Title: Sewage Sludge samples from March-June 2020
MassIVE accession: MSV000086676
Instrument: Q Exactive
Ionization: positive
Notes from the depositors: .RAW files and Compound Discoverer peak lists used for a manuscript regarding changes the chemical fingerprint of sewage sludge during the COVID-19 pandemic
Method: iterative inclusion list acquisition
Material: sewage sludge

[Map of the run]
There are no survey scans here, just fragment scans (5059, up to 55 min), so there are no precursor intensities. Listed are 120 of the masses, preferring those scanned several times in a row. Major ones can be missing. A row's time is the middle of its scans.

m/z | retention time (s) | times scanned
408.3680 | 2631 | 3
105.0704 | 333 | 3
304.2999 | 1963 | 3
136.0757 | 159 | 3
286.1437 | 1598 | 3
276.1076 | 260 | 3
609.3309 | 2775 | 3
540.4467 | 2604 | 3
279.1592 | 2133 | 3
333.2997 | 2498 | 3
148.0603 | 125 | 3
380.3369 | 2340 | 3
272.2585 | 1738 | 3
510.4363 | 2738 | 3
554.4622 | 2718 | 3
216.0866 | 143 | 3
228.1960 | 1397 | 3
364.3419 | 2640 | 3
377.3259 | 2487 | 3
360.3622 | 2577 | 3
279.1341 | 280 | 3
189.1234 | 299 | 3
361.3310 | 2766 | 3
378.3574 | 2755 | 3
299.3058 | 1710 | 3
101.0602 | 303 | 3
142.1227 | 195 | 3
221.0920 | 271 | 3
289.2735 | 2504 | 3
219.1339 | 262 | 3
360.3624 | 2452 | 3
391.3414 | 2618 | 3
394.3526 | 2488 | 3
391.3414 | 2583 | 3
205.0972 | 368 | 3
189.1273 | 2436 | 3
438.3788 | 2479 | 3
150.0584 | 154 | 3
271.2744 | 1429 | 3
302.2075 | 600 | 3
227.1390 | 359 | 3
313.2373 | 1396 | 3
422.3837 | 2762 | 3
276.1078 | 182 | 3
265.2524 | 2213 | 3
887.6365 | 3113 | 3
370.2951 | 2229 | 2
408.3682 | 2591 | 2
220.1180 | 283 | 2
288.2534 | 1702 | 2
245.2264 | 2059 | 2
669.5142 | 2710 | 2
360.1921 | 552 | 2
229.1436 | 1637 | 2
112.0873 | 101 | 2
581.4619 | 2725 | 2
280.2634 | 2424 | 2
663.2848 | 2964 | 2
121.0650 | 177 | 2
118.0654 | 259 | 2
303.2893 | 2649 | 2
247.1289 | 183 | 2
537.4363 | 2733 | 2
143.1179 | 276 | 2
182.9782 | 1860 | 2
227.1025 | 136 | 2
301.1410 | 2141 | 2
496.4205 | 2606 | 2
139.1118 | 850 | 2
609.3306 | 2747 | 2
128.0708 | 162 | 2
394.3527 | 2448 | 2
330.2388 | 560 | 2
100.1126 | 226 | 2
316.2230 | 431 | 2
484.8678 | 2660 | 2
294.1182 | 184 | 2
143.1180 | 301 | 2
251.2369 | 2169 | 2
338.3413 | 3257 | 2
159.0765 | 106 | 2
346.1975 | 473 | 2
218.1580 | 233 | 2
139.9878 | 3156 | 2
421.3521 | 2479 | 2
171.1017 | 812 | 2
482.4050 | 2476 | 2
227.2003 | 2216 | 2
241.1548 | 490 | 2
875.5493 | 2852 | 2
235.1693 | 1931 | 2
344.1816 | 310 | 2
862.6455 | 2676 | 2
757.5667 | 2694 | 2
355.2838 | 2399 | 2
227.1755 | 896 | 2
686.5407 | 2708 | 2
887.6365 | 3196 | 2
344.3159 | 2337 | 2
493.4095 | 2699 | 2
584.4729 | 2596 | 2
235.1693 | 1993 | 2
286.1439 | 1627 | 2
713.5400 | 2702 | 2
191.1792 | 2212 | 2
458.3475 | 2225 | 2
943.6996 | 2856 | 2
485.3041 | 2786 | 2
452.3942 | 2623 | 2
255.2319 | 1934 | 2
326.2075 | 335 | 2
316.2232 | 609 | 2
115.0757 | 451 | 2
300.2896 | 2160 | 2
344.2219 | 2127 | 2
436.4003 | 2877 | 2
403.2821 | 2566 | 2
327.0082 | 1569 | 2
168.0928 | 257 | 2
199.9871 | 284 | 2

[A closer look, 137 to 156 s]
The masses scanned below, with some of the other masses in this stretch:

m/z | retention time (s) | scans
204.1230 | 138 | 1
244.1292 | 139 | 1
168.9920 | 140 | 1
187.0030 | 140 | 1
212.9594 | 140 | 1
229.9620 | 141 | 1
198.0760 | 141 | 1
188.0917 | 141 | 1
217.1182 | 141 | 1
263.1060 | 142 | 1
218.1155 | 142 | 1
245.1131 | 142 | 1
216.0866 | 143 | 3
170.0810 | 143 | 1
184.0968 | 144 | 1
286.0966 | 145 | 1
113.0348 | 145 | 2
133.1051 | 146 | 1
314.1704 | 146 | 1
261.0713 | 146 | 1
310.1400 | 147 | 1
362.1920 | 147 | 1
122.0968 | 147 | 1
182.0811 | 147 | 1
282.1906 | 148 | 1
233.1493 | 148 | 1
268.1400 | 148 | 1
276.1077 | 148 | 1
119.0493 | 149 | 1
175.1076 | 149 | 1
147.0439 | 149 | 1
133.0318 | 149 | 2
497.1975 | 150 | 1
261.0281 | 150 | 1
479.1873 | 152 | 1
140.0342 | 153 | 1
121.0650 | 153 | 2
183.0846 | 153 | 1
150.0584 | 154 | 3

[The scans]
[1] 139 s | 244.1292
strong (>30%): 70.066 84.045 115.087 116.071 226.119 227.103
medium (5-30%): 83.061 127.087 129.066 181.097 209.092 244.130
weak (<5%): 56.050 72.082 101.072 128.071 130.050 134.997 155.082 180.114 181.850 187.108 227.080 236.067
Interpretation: Tentatively glutaminylproline, NC(=O)CCC(N)C(=O)N1CCCC1C(=O)O or a related isomer (C10H17N3O4, [M+H]+). Likely class: Carboxylic acids and derivatives.
Peaks:
244.130 C10H18N3O4+ (precursor)
227.103 C10H15N2O4+ (NH3 lost)
226.119 C10H16N3O3+ (H2O lost)
209.092 C10H13N2O3+ (H2O + NH3 lost)
181.097 C9H13N2O2+ (CH5NO2 lost)
129.066 C5H9N2O2+
127.087 C6H11N2O+
116.071 C5H10NO2+
115.087 C5H11N2O+
84.045 C4H6NO+
83.061 C4H7N2+
70.066 C4H8N+

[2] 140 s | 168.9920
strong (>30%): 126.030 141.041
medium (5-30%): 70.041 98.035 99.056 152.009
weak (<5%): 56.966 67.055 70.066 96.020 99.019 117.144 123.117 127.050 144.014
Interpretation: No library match. No formula scored well.

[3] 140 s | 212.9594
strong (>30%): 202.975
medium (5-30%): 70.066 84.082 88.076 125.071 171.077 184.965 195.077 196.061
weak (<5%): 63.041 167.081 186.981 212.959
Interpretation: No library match. No formula scored well. Precursor loses CO to 184.965.

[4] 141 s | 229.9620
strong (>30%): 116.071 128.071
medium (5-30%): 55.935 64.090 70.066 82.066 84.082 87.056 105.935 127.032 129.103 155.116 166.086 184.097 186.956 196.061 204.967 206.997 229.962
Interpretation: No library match. No formula scored well.

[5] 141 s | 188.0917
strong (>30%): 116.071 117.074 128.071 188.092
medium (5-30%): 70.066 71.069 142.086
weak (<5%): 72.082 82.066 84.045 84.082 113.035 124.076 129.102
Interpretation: Likely formula C8H13NO4 ([M+H]+, ion C8H14NO4+). Likely class: Carboxylic acids and derivatives.
Peaks:
188.092 C8H14NO4+ (precursor)
142.086 C7H12NO2+ (CH2O2 lost)
128.071 C6H10NO2+ (C2H4O2 lost)
116.071 C5H10NO2+ (C3H4O2 lost)
70.066 C4H8N+
Candidates for C8H13NO4 [M+H]+, with the chance of each:
1-(2-carboxyethyl)pyrrolidine-2-carboxylic acid, O=C(O)CCN1CCCC1C(=O)O 0.45
6-(carboxymethyl)piperidine-2-carboxylic acid, O=C(O)CC1CCCC(C(=O)O)N1 0.03
none of these 0.52

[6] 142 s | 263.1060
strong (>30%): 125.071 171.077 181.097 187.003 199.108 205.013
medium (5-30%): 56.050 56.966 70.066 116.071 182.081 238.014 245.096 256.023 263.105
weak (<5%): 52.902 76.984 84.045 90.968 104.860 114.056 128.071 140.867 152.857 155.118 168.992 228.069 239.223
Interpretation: Likely formula C10H18N2O4S ([M+H]+, ion C10H19N2O4S+). Likely class: Carboxylic acids and derivatives.
Peaks:
263.105 C10H19N2O4S+ (precursor)
245.096 C10H17N2O3S+ (H2O lost)
199.108 C9H15N2O3+ (CH4OS lost)
182.081 C9H12NO3+
181.097 C9H13N2O2+
171.077 C7H11N2O3+ (C3H8OS lost)
125.071 C6H9N2O+
116.071 C5H10NO2+
70.066 C4H8N+
56.050 C3H6N+
Candidates for C10H18N2O4S [M+H]+, with the chance of each:
CS(=O)CCC(N)C(=O)N1CCCC1C(=O)O (in silico) 0.17
none of these 0.83

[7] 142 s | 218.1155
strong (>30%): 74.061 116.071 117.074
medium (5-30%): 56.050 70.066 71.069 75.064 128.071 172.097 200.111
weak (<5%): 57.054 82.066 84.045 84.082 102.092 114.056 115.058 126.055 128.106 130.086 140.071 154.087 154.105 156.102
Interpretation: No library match. No formula scored well. Low-mass fragments fit 128.071 C6H10NO2+, 116.071 C5H10NO2+, 74.061 C3H8NO+, 70.066 C4H8N+.

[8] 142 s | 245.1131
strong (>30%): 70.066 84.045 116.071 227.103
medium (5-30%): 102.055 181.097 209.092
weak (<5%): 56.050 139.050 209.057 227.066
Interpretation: Tentatively Glu-Pro, NC(CCC(=O)O)C(=O)N1CCCC1C(=O)O or a related isomer (C10H16N2O5, [M+H]+). Likely class: Carboxylic acids and derivatives.
Peaks:
227.103 C10H15N2O4+ (H2O lost)
209.092 C10H13N2O3+ (2 H2O lost)
181.097 C9H13N2O2+ (CH2O2 + H2O lost)
116.071 C5H10NO2+
102.055 C4H8NO2+
84.045 C4H6NO+
70.066 C4H8N+

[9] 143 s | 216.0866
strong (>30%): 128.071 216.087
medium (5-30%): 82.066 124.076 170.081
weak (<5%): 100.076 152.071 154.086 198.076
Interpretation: Likely formula C9H13NO5 ([M+H]+, ion C9H14NO5+). Likely class: Carboxylic acids and derivatives.
Peaks:
216.087 C9H14NO5+ (precursor)
170.081 C8H12NO3+ (CH2O2 lost)
128.071 C6H10NO2+ (C3H4O3 lost)
124.076 C7H10NO+ (C2H4O4 lost)
82.066 C5H8N+
Candidates for C9H13NO5 [M+H]+, with the chance of each:
O=C(O)C(=O)CC1CCCC(C(=O)O)N1 (in silico) 0.14
CC(=O)N1C(C(=O)O)CCCC1C(=O)O (in silico) 0.06
1-acetylpiperidine-2,3-dicarboxylic acid, CC(=O)N1CCCC(C(=O)O)C1C(=O)O 0.05
none of these 0.75

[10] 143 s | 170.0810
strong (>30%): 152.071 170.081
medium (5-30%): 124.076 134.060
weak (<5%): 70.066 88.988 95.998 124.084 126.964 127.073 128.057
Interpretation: [M+H]+ of C8H11NO3; probably pyridoxine, Cc1ncc(CO)c(CO)c1O or a near isomer. Likely class: Pyridines and derivatives.
Peaks:
170.081 C8H12NO3+ (precursor)
152.071 C8H10NO2+ (H2O lost)
134.060 C8H8NO+ (2 H2O lost)
124.076 C7H10NO+ (CH2O2 lost)
Candidates for C8H11NO3 [M+H]+, with the chance of each:
pyridoxine, Cc1ncc(CO)c(CO)c1O 0.45
none of these 0.55

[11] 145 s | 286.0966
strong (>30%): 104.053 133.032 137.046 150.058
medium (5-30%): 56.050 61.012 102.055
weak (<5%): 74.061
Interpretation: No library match. Candidate ion formulas, none certain: C10H16N5O3S+ 0.59. Top candidate: [M+H]+ of C10H15N5O3S. Under C10H16N5O3S+: fragment formulas: 150.058 C5H12NO2S+, 137.046 C5H5N4O+, 133.032 C5H9O2S+, 104.053 C4H10NS+, 102.055 C4H8NO2+, 61.012 C2H5S+, 56.050 C3H6N+.

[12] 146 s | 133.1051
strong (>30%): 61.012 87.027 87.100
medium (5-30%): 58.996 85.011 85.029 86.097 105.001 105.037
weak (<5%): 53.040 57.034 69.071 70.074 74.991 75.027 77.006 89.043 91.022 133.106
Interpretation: Ion formula probably C6H14NO2+. What was isolated is the M+1 isotope of that ion.

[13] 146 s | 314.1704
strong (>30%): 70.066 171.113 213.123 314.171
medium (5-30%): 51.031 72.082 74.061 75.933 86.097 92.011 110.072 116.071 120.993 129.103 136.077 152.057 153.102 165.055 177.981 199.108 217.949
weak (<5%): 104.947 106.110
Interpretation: [M+H]+ of C14H23N3O5; probably Thr-Pro-Pro, CC(O)C(N)C(=O)N1CCCC1C(=O)N1CCCC1C(=O)O or a near isomer. Likely class: Polypeptides.
Peaks:
314.171 C14H24N3O5+ (precursor)
213.123 C10H17N2O3+
199.108 C9H15N2O3+
171.113 C8H15N2O2+
165.055 C9H9O3+
153.102 C8H13N2O+
136.077 C8H10NO+
129.103 C6H13N2O+
116.071 C5H10NO2+
110.072 C5H8N3+
86.097 C5H12N+
74.061 C3H8NO+
72.082 C4H10N+
70.066 C4H8N+

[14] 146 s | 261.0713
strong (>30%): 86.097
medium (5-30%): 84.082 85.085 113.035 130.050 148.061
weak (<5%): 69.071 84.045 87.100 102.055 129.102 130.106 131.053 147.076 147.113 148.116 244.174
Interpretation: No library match. Candidate ion formulas, none certain: C9H13N2O7+ 0.82. Top candidate: [M+H]+ of C9H12N2O7. Under C9H13N2O7+: fragments: 148.061 C5H10NO4+, 130.050 C5H8NO3+, 113.035 C4H5N2O2+, 84.082 C5H10N+, 69.071 C5H9+.

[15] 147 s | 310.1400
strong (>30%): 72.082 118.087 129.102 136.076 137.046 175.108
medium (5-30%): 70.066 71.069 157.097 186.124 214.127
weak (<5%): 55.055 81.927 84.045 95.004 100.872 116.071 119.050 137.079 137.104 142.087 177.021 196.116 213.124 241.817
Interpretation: Ion formula probably C14H20N3O5+. This ion alone may not settle the call.
Peaks:
213.124 C10H17N2O3+ (C4H3NO2 lost)
186.124 C8H16N3O2+
175.108 C7H15N2O3+
157.097 C7H13N2O2+
137.046 C4H9O5+
136.076 C8H10NO+
129.102 C6H13N2O+
118.087 C5H12NO2+
116.071 C5H10NO2+
84.045 C4H6NO+
72.082 C4H10N+
70.066 C4H8N+

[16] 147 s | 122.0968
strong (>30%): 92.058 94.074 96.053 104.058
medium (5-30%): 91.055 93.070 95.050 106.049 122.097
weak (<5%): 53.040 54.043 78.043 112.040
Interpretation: Ion formula probably C8H12N+.

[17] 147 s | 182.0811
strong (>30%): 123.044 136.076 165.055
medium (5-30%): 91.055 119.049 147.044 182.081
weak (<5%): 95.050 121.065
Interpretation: Level 2: Tyrosine | C9H11NO3 | [M+H]+ | NC(Cc1ccc(O)cc1)C(=O)O. Class: Organic acids and derivatives / Carboxylic acids and derivatives.
Peaks:
182.081 C9H12NO3+ (precursor)
165.055 C9H9O3+ (NH3 lost)
147.044 C9H7O2+ (H2O + NH3 lost)
136.076 C8H10NO+ (CH2O2 lost)
123.044 C7H7O2+ (C2H5NO lost)
121.065 C8H9O+ (CH3NO2 lost)
119.049 C8H7O+ (CH5NO2 lost)
95.050 C6H7O+ (C3H5NO2 lost)
91.055 C7H7+ (C2H5NO3 lost)

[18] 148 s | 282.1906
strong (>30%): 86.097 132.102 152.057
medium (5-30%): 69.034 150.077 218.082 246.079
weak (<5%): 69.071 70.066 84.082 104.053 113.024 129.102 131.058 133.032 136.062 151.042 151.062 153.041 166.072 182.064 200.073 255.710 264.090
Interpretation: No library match. No formula scored well. Low-mass fragments fit 132.102 C6H14NO2+, 86.097 C5H12N+, 69.034 C4H5O+.

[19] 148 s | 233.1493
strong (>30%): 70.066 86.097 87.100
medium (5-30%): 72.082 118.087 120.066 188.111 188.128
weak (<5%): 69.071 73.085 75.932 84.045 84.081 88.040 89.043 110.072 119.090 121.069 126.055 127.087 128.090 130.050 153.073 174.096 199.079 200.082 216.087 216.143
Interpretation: Likely formula C10H20N2O4 ([M+H]+, ion C10H21N2O4+). Likely class: Carboxylic acids and derivatives.
Peaks:
188.128 C9H18NO3+ (CH3NO lost)
120.066 C4H10NO3+
118.087 C5H12NO2+
88.040 C3H6NO2+
86.097 C5H12N+
72.082 C4H10N+
70.066 C4H8N+

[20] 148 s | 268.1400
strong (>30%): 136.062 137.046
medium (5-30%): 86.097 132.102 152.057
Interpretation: Likely formula C11H17N5O3 ([M+H]+, ion C11H18N5O3+). Likely class: Carboxylic acids and derivatives.
Peaks:
152.057 C5H6N5O+
137.046 C5H5N4O+
136.062 C5H6N5+
132.102 C6H14NO2+
86.097 C5H12N+

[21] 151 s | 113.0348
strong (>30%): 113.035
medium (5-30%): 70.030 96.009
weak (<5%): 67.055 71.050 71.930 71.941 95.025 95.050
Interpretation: [M+H]+ of C4H4N2O2, probably Uracil, O=c1cc[nH]c(=O)[nH]1. Likely class: Diazines.
Peaks:
113.035 C4H5N2O2+ (precursor)
96.009 C4H2NO2+ (NH3 lost)
95.025 C4H3N2O+ (H2O lost)
70.030 C3H4NO+ (HNCO lost)
Candidates for C4H4N2O2 [M+H]+, with the chance of each:
Uracil, O=c1cc[nH]c(=O)[nH]1 0.79
none of these 0.21

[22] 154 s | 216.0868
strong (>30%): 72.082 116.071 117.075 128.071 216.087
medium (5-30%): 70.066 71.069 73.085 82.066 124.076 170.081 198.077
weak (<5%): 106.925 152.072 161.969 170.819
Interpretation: Likely formula C9H13NO5 ([M+H]+, ion C9H14NO5+). Likely class: Carboxylic acids and derivatives.
Peaks:
216.087 C9H14NO5+ (precursor)
198.077 C9H12NO4+ (H2O lost)
170.081 C8H12NO3+ (CH2O2 lost)
128.071 C6H10NO2+ (C3H4O3 lost)
124.076 C7H10NO+ (C2H4O4 lost)
116.071 C5H10NO2+
82.066 C5H8N+
72.082 C4H10N+
70.066 C4H8N+
Candidates for C9H13NO5 [M+H]+, with the chance of each:
O=C(O)C(=O)CCN1CCCC1C(=O)O (in silico) 0.18
Succinyl-L-proline, O=C(O)CCC(=O)N1CCCC1C(=O)O 0.07
none of these 0.75

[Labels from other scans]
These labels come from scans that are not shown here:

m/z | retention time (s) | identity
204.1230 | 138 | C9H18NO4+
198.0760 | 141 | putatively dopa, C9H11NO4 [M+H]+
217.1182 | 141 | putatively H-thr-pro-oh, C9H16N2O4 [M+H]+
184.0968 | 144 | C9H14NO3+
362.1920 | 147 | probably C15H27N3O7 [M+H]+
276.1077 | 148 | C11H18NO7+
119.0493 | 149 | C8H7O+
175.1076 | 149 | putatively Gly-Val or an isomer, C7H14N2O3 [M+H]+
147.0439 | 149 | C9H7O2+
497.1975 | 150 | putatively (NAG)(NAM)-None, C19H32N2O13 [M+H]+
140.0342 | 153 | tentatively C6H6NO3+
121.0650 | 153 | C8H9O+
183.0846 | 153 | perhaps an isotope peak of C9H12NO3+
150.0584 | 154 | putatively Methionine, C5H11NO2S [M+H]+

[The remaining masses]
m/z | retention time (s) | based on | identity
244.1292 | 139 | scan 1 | tentatively glutaminylproline or an isomer, C10H17N3O4 [M+H]+
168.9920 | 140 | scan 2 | no label
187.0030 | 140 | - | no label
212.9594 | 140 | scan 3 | no label
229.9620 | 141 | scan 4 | no label
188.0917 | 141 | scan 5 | probably C8H13NO4 [M+H]+
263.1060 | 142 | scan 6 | probably C10H18N2O4S [M+H]+
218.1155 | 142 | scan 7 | no label
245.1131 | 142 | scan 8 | tentatively Glu-Pro or an isomer, C10H16N2O5 [M+H]+
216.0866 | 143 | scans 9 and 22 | probably C9H13NO5 [M+H]+
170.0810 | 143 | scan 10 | likely pyridoxine or an isomer, C8H11NO3 [M+H]+
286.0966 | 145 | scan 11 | no label
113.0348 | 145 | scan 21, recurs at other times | likely Uracil, C4H4N2O2 [M+H]+ (perhaps background, or a peak's tail)
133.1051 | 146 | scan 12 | perhaps an isotope peak of C6H14NO2+
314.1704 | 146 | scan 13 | likely Thr-Pro-Pro or an isomer, C14H23N3O5 [M+H]+
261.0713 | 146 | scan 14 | no label
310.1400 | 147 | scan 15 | tentatively C14H20N3O5+
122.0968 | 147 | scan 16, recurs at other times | tentatively C8H12N+ (perhaps background, or a peak's tail)
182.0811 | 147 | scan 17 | putatively Tyrosine, C9H11NO3 [M+H]+
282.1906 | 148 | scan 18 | no label
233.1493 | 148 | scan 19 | probably C10H20N2O4 [M+H]+
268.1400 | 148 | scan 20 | probably C11H17N5O3 [M+H]+
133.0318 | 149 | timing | probably [M+H-NH3]+ of the molecule that gives 150.0584 (putatively Methionine)
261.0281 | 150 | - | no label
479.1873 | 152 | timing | probably [M+H-H2O]+ of the molecule that gives 497.1975 (putatively (NAG)(NAM)-None)

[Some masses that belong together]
- At 150 s, 2 masses probably come from one molecule, putatively (NAG)(NAM)-None (C19H32N2O13): 497.1975 [M+H]+ and 479.1873 [M+H-H2O]+.
- At 154 s, 2 masses probably come from one molecule, putatively Methionine (C5H11NO2S): 150.0584 [M+H]+ and 133.0318 [M+H-NH3]+.